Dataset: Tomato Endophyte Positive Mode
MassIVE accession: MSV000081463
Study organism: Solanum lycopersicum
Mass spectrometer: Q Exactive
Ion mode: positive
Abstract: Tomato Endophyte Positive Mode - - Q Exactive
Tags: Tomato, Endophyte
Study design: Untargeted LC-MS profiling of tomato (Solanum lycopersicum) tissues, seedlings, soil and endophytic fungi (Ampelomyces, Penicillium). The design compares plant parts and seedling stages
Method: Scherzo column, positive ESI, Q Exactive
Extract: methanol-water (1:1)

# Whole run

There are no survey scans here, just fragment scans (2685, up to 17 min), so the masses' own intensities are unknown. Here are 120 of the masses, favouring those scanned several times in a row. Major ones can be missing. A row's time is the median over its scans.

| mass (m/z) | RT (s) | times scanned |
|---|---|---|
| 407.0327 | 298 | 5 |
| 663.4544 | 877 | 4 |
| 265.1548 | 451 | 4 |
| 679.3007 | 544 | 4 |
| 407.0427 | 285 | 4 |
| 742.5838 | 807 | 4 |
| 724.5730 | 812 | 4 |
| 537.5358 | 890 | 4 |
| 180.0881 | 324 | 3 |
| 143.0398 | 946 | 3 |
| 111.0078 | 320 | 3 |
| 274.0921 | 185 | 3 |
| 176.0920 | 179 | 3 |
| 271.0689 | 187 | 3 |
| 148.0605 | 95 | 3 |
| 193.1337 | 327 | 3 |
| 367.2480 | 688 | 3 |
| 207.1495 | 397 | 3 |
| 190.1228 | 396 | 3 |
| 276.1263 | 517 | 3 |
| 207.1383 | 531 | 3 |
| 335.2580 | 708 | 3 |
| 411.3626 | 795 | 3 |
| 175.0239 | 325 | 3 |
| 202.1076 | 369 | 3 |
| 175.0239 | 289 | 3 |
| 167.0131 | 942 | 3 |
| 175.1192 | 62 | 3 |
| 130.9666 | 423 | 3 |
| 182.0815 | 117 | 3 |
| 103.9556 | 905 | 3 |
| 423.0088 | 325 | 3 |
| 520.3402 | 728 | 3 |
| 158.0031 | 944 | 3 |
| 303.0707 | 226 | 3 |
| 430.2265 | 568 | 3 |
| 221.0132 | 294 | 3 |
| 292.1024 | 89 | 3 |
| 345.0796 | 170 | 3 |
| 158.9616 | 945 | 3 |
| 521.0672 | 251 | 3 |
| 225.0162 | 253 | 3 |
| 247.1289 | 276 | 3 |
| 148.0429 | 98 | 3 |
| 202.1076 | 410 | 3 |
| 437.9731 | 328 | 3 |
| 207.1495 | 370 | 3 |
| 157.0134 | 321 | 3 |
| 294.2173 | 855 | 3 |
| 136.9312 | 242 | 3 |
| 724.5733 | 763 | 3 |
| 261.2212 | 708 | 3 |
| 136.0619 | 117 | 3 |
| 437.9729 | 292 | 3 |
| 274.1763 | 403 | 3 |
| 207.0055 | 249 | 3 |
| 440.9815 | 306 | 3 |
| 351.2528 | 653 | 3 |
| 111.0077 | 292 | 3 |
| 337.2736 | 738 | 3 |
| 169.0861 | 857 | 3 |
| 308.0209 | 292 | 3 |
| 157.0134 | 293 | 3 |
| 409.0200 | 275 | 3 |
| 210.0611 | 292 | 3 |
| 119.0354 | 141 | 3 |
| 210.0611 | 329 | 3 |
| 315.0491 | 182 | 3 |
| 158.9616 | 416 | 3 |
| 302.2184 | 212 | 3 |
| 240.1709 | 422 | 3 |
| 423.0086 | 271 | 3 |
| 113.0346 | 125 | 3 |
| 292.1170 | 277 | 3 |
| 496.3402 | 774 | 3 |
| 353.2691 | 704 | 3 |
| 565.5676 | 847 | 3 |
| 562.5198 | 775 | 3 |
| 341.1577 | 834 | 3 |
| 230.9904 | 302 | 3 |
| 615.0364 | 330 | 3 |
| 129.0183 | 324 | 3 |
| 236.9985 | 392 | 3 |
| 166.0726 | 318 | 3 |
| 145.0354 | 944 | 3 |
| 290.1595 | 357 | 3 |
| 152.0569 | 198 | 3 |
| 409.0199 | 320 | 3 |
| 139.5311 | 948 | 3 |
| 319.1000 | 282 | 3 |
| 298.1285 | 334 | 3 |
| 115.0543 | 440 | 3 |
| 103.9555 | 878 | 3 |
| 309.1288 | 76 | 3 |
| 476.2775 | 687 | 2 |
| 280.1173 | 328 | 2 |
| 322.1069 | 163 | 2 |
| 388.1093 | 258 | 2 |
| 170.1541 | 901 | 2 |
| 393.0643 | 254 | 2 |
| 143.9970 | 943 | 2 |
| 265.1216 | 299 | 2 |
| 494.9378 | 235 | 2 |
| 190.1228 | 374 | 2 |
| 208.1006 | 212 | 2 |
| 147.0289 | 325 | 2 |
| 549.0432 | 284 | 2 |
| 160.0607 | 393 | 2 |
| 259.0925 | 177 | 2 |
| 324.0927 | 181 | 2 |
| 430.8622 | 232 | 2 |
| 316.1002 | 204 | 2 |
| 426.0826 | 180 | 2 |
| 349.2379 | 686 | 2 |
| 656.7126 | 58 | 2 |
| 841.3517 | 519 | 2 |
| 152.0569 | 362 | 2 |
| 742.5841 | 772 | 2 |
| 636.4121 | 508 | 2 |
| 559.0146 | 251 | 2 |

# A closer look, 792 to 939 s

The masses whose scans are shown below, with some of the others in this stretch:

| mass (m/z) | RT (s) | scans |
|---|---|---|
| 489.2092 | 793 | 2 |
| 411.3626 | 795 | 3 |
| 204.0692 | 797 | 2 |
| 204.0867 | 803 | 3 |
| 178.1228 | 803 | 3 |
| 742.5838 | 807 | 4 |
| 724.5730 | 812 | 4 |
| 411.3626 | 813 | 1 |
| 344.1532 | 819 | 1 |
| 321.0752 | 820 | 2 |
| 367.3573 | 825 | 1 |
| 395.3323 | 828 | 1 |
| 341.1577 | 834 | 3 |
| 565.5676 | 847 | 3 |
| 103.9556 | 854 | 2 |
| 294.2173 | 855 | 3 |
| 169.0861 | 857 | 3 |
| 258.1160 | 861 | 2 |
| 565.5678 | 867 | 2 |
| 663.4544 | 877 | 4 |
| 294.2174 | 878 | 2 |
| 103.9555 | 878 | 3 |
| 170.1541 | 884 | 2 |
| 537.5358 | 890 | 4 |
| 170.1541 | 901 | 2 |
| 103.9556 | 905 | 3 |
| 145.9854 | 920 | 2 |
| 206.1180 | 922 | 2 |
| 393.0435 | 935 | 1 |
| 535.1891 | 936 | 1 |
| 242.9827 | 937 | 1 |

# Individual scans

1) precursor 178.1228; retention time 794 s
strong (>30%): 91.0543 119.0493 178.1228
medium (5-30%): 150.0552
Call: Ion formula C11H16NO+; adduct and structure open.
Peak formulas, by exact mass: 91.0543 C7H7+ (loss of C4H9NO); 119.0493 C8H7O+ (loss of C3H9N); 178.1228 C11H16NO+ (precursor)
Possible structures for C11H16NO [M]+ (probability): [(E)-2-(4-hydroxyphenyl)ethenyl]-trimethylazanium, C[N+](C)(C)C=Cc1ccc(O)cc1: 0.12; trimethyl(phenacyl)azanium, C[N+](C)(C)CC(=O)c1ccccc1: 0.10; trimethyl-(4-methylbenzoyl)azanium, Cc1ccc(C(=O)[N+](C)(C)C)cc1: 0.06; (2-formylphenyl)methyl-trimethylazanium, C[N+](C)(C)Cc1ccccc1C=O: 0.05; other: 0.67

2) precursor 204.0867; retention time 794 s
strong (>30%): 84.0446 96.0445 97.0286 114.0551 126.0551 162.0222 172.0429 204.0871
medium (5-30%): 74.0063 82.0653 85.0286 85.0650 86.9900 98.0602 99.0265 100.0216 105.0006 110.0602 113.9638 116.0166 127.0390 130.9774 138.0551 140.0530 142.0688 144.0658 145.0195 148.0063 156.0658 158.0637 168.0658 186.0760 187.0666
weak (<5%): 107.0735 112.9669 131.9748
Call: Ion formula C8H14NO5+; adduct and structure open.
Peak formulas, by exact mass: 82.0653 C5H8N+; 84.0446 C4H6NO+; 85.0286 C4H5O2+; 85.0650 C5H9O+; 96.0445 C5H6NO+; 97.0286 C5H5O2+; 98.0602 C5H8NO+; 110.0602 C6H8NO+ (loss of C2H6O4); 114.0551 C5H8NO2+ (loss of C3H6O3); 126.0551 C6H8NO2+ (loss of C2H6O3); 127.0390 C6H7O3+ (loss of C2H7NO2); 138.0551 C7H8NO2+; 144.0658 C6H10NO3+ (loss of C2H4O2); 156.0658 C7H10NO3+ (loss of CH4O2); 168.0658 C8H10NO3+ (loss of 2 H2O); 186.0760 C8H12NO4+ (loss of H2O); 204.0871 C8H14NO5+ (precursor)

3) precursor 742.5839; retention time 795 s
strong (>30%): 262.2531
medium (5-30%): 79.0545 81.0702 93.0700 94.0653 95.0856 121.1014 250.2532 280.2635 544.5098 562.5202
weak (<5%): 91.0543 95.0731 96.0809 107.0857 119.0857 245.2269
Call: C42H80NO9+; most likely C42H79NO9 as [M+H]+. No structure assigned. Class: Sphingolipids.
Peak formulas, by exact mass: 79.0545 C6H7+; 81.0702 C6H9+; 91.0543 C7H7+; 93.0700 C7H9+; 94.0653 C6H8N+; 95.0856 C7H11+; 96.0809 C6H10N+; 107.0857 C8H11+; 119.0857 C9H11+; 121.1014 C9H13+; 245.2269 C18H29+; 250.2532 C17H32N+; 262.2531 C18H32N+; 280.2635 C18H34NO+; 544.5098 C36H66NO2+; 562.5202 C36H68NO3+

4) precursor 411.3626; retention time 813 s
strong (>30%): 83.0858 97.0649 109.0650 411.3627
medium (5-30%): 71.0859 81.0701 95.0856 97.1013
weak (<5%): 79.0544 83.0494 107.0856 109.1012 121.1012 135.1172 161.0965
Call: [M+H]+ of C29H46O; best candidate, uncertain: Stigmasta-4,22-dien-3-one, CCC(C=CC(C)C1CCC2C3CCC4=CC(=O)CCC4(C)C3CCC12C)C(C)C.
Peak formulas, by exact mass: 71.0859 C5H11+; 79.0544 C6H7+; 81.0701 C6H9+; 83.0494 C5H7O+; 83.0858 C6H11+; 95.0856 C7H11+; 97.0649 C6H9O+; 97.1013 C7H13+; 107.0856 C8H11+; 109.0650 C7H9O+; 109.1012 C8H13+; 121.1012 C9H13+; 135.1172 C10H15+; 161.0965 C11H13O+; 411.3627 C29H47O+ (precursor)
Possible structures for C29H46O [M+H]+ (probability): Stigmasta-4,22-dien-3-one, CCC(C=CC(C)C1CCC2C3CCC4=CC(=O)CCC4(C)C3CCC12C)C(C)C: 0.54; other: 0.46

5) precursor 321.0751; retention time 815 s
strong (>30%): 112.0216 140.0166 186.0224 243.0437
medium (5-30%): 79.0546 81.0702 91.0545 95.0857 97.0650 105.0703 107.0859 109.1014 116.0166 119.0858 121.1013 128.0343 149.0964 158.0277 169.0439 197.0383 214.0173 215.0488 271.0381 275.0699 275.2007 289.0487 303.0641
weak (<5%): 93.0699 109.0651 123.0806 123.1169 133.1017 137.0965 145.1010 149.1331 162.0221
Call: C11H17N2O7S+; most likely C11H16N2O7S as [M+H]+. No structure assigned.
Peak formulas, by exact mass: 79.0546 C6H7+; 81.0702 C6H9+; 91.0545 C7H7+; 93.0699 C7H9+; 95.0857 C7H11+; 97.0650 C6H9O+; 105.0703 C8H9+; 107.0859 C8H11+; 109.0651 C7H9O+; 109.1014 C8H13+; 112.0216 C5H6NS+; 116.0166 C4H6NOS+; 119.0858 C9H11+; 121.1013 C9H13+; 123.0806 C8H11O+; 123.1169 C9H15+; 128.0343 C5H6NO3+; 133.1017 C10H13+; 137.0965 C9H13O+; 140.0166 C6H6NOS+; 145.1010 C11H13+; 149.0964 C10H13O+; 149.1331 C11H17+; 158.0277 C6H8NO2S+; 162.0221 C5H8NO3S+; 169.0439 C7H9N2OS+; 186.0224 C7H8NO3S+; 197.0383 C8H9N2O2S+; 214.0173 C8H8NO4S+; 215.0488 C8H11N2O3S+; 243.0437 C9H11N2O4S+ (loss of C2H6O3); 271.0381 C10H11N2O5S+; 275.0699 C10H15N2O5S+ (loss of CH2O2); 289.0487 C10H13N2O6S+ (loss of CH4O); 303.0641 C11H15N2O6S+ (loss of H2O)

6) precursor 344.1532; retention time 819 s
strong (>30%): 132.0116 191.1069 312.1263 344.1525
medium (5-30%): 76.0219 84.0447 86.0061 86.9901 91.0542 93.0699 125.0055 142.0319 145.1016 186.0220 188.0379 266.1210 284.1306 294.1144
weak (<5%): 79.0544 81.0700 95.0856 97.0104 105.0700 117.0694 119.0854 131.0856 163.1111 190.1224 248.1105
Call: Best ion formula, uncertain: C16H26NO5S+.
Peak formulas, by exact mass: 76.0219 C2H6NS+; 79.0544 C6H7+; 81.0700 C6H9+; 84.0447 C4H6NO+; 86.0061 C3H4NS+; 86.9901 C3H3OS+; 91.0542 C7H7+; 93.0699 C7H9+; 95.0856 C7H11+; 97.0104 C5H5S+; 105.0700 C8H9+; 117.0694 C9H9+; 119.0854 C9H11+; 125.0055 C6H5OS+; 131.0856 C10H11+; 132.0116 C4H6NO2S+; 142.0319 C6H8NOS+; 145.1016 C11H13+; 163.1111 C11H15O+; 186.0220 C7H8NO3S+; 188.0379 C7H10NO3S+; 190.1224 C12H16NO+; 191.1069 C12H15O2+; 248.1105 C14H18NOS+; 266.1210 C14H20NO2S+ (loss of C2H6O3); 284.1306 C14H22NO3S+ (loss of C2H4O2); 312.1263 C15H22NO4S+ (loss of CH4O); 344.1525 C16H26NO5S+ (precursor)

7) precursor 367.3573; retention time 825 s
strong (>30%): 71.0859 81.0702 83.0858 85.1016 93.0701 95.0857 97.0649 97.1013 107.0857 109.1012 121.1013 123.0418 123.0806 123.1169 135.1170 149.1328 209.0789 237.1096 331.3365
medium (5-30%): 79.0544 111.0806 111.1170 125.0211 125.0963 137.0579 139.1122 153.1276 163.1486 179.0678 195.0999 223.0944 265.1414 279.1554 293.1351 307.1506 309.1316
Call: Ion formula C24H47O2+; adduct and structure open.
Peak formulas, by exact mass: 71.0859 C5H11+; 79.0544 C6H7+; 81.0702 C6H9+; 83.0858 C6H11+; 85.1016 C6H13+; 93.0701 C7H9+; 95.0857 C7H11+; 97.0649 C6H9O+; 97.1013 C7H13+; 107.0857 C8H11+; 109.1012 C8H13+; 111.0806 C7H11O+; 111.1170 C8H15+; 121.1013 C9H13+; 123.0806 C8H11O+; 123.1169 C9H15+; 125.0963 C8H13O+; 135.1170 C10H15+; 139.1122 C9H15O+; 149.1328 C11H17+; 153.1276 C10H17O+; 163.1486 C12H19+; 331.3365 C24H43+ (loss of 2 H2O)

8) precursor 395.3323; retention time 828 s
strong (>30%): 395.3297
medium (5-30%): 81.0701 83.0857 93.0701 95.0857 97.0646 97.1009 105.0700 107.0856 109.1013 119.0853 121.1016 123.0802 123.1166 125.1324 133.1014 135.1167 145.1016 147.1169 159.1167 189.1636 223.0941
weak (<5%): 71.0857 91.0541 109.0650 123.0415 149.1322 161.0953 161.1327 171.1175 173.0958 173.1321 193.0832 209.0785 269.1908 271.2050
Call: C28H43O+; most likely C28H42O as [M+H]+. No structure assigned.
Peak formulas, by exact mass: 71.0857 C5H11+; 81.0701 C6H9+; 83.0857 C6H11+; 91.0541 C7H7+; 93.0701 C7H9+; 95.0857 C7H11+; 97.0646 C6H9O+; 97.1009 C7H13+; 105.0700 C8H9+; 107.0856 C8H11+; 109.0650 C7H9O+; 109.1013 C8H13+; 119.0853 C9H11+; 121.1016 C9H13+; 123.0802 C8H11O+; 123.1166 C9H15+; 125.1324 C9H17+; 133.1014 C10H13+; 135.1167 C10H15+; 145.1016 C11H13+; 147.1169 C11H15+; 149.1322 C11H17+; 159.1167 C12H15+; 161.1327 C12H17+; 171.1175 C13H15+; 173.0958 C12H13O+; 173.1321 C13H17+; 189.1636 C14H21+; 269.1908 C19H25O+; 271.2050 C19H27O+; 395.3297 C28H43O+ (precursor)
Possible structures for C28H42O [M+H]+ (probability): CC(C)C(C)C=CC(C)C1CCC2C3C=CC4=CC(=O)CCC4(C)C3CCC12C: 0.22; CC(C)C(C)C=CC(C)C1CCCC23C=CC4=CC(=O)CCC4(C)C2CCC13C: 0.06; other: 0.72

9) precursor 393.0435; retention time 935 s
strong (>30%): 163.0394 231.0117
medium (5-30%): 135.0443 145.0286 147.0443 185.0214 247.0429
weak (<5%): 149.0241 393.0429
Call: C15H14NaO11+; most likely C15H14O11 as [M+Na]+. No structure assigned.
Peak formulas, by exact mass: 135.0443 C8H7O2+; 145.0286 C9H5O2+; 147.0443 C9H7O2+; 149.0241 C8H5O3+; 163.0394 C9H7O3+; 185.0214 C9H6NaO3+; 231.0117 C6H8NaO8+; 393.0429 C15H14NaO11+ (precursor)

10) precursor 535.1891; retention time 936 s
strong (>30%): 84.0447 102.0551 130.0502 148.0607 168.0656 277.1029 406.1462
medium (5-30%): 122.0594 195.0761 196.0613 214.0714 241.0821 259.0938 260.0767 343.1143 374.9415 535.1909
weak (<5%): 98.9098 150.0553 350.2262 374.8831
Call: C20H31N4O13+; most likely C20H30N4O13 as [M+H]+. No structure assigned.
Peak formulas, by exact mass: 84.0447 C4H6NO+; 102.0551 C4H8NO2+; 122.0594 C7H8NO+; 130.0502 C5H8NO3+; 148.0607 C5H10NO4+; 150.0553 C8H8NO2+; 168.0656 C8H10NO3+; 195.0761 C9H11N2O3+; 196.0613 C9H10NO4+; 214.0714 C9H12NO5+; 241.0821 C10H13N2O5+; 259.0938 C10H15N2O6+; 260.0767 C10H14NO7+; 277.1029 C10H17N2O7+; 343.1143 C14H19N2O8+; 406.1462 C15H24N3O10+; 535.1909 C20H31N4O13+ (precursor)
Possible structures for C20H30N4O13 [M+H]+ (probability): NC(CCC(=O)NC(CCC(=O)NC(CCC(=O)NC(CCC(=O)O)C(=O)O)C(=O)O)C(=O)O)C(=O)O (in silico): 0.15; NC(CCC(=O)NC(CCC(=O)NC(CCC(=O)O)C(=O)NC(CCC(=O)O)C(=O)O)C(=O)O)C(=O)O: 0.14; NC(CCC(=O)NC(CCC(=O)O)C(=O)NC(CCC(=O)NC(CCC(=O)O)C(=O)O)C(=O)O)C(=O)O: 0.10; other: 0.61

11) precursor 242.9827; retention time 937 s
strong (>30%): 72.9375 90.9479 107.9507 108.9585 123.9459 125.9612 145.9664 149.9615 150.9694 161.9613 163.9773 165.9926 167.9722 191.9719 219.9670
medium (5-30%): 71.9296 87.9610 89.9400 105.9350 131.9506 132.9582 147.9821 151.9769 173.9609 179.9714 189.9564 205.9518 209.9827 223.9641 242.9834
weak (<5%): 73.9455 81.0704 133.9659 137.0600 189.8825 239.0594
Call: Likely inorganic or metal-containing ion.

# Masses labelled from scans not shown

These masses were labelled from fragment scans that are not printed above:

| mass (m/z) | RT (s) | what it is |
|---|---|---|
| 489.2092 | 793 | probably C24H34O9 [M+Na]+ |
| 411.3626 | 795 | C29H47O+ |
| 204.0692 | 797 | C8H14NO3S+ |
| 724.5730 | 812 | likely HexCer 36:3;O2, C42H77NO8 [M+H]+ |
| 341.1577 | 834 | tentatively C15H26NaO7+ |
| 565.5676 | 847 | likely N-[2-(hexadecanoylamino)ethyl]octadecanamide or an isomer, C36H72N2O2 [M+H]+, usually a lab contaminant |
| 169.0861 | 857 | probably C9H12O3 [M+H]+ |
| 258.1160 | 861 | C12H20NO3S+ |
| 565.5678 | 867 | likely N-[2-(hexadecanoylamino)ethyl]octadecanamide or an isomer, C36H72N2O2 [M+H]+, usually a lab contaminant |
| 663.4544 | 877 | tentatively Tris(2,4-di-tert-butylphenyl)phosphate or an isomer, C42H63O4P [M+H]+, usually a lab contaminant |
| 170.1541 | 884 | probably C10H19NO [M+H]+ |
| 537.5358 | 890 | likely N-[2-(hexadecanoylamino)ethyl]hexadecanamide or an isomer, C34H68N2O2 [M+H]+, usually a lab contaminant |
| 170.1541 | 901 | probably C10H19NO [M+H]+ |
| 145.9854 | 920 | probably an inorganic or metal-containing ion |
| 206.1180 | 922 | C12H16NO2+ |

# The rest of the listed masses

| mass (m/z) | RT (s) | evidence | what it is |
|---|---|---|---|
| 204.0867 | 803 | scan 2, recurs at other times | C8H14NO5+ (perhaps background, or a peak's tail) |
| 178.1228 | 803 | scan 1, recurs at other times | C11H16NO+ (perhaps background, or a peak's tail) |
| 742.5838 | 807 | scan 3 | probably C42H79NO9 [M+H]+ |
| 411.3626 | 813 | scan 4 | tentatively Stigmasta-4,22-dien-3-one, C29H46O [M+H]+ |
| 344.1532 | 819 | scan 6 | tentatively C16H26NO5S+ |
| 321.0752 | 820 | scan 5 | probably C11H16N2O7S [M+H]+ |
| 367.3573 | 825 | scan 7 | C24H47O2+ |
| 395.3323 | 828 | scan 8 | probably C28H42O [M+H]+ |
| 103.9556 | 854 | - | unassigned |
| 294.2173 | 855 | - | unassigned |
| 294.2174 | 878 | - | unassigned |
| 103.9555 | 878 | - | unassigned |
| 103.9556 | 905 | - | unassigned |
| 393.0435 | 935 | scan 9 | probably C15H14O11 [M+Na]+ |
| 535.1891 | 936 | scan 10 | probably C20H30N4O13 [M+H]+ |
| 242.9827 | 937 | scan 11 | probably an inorganic or metal-containing ion |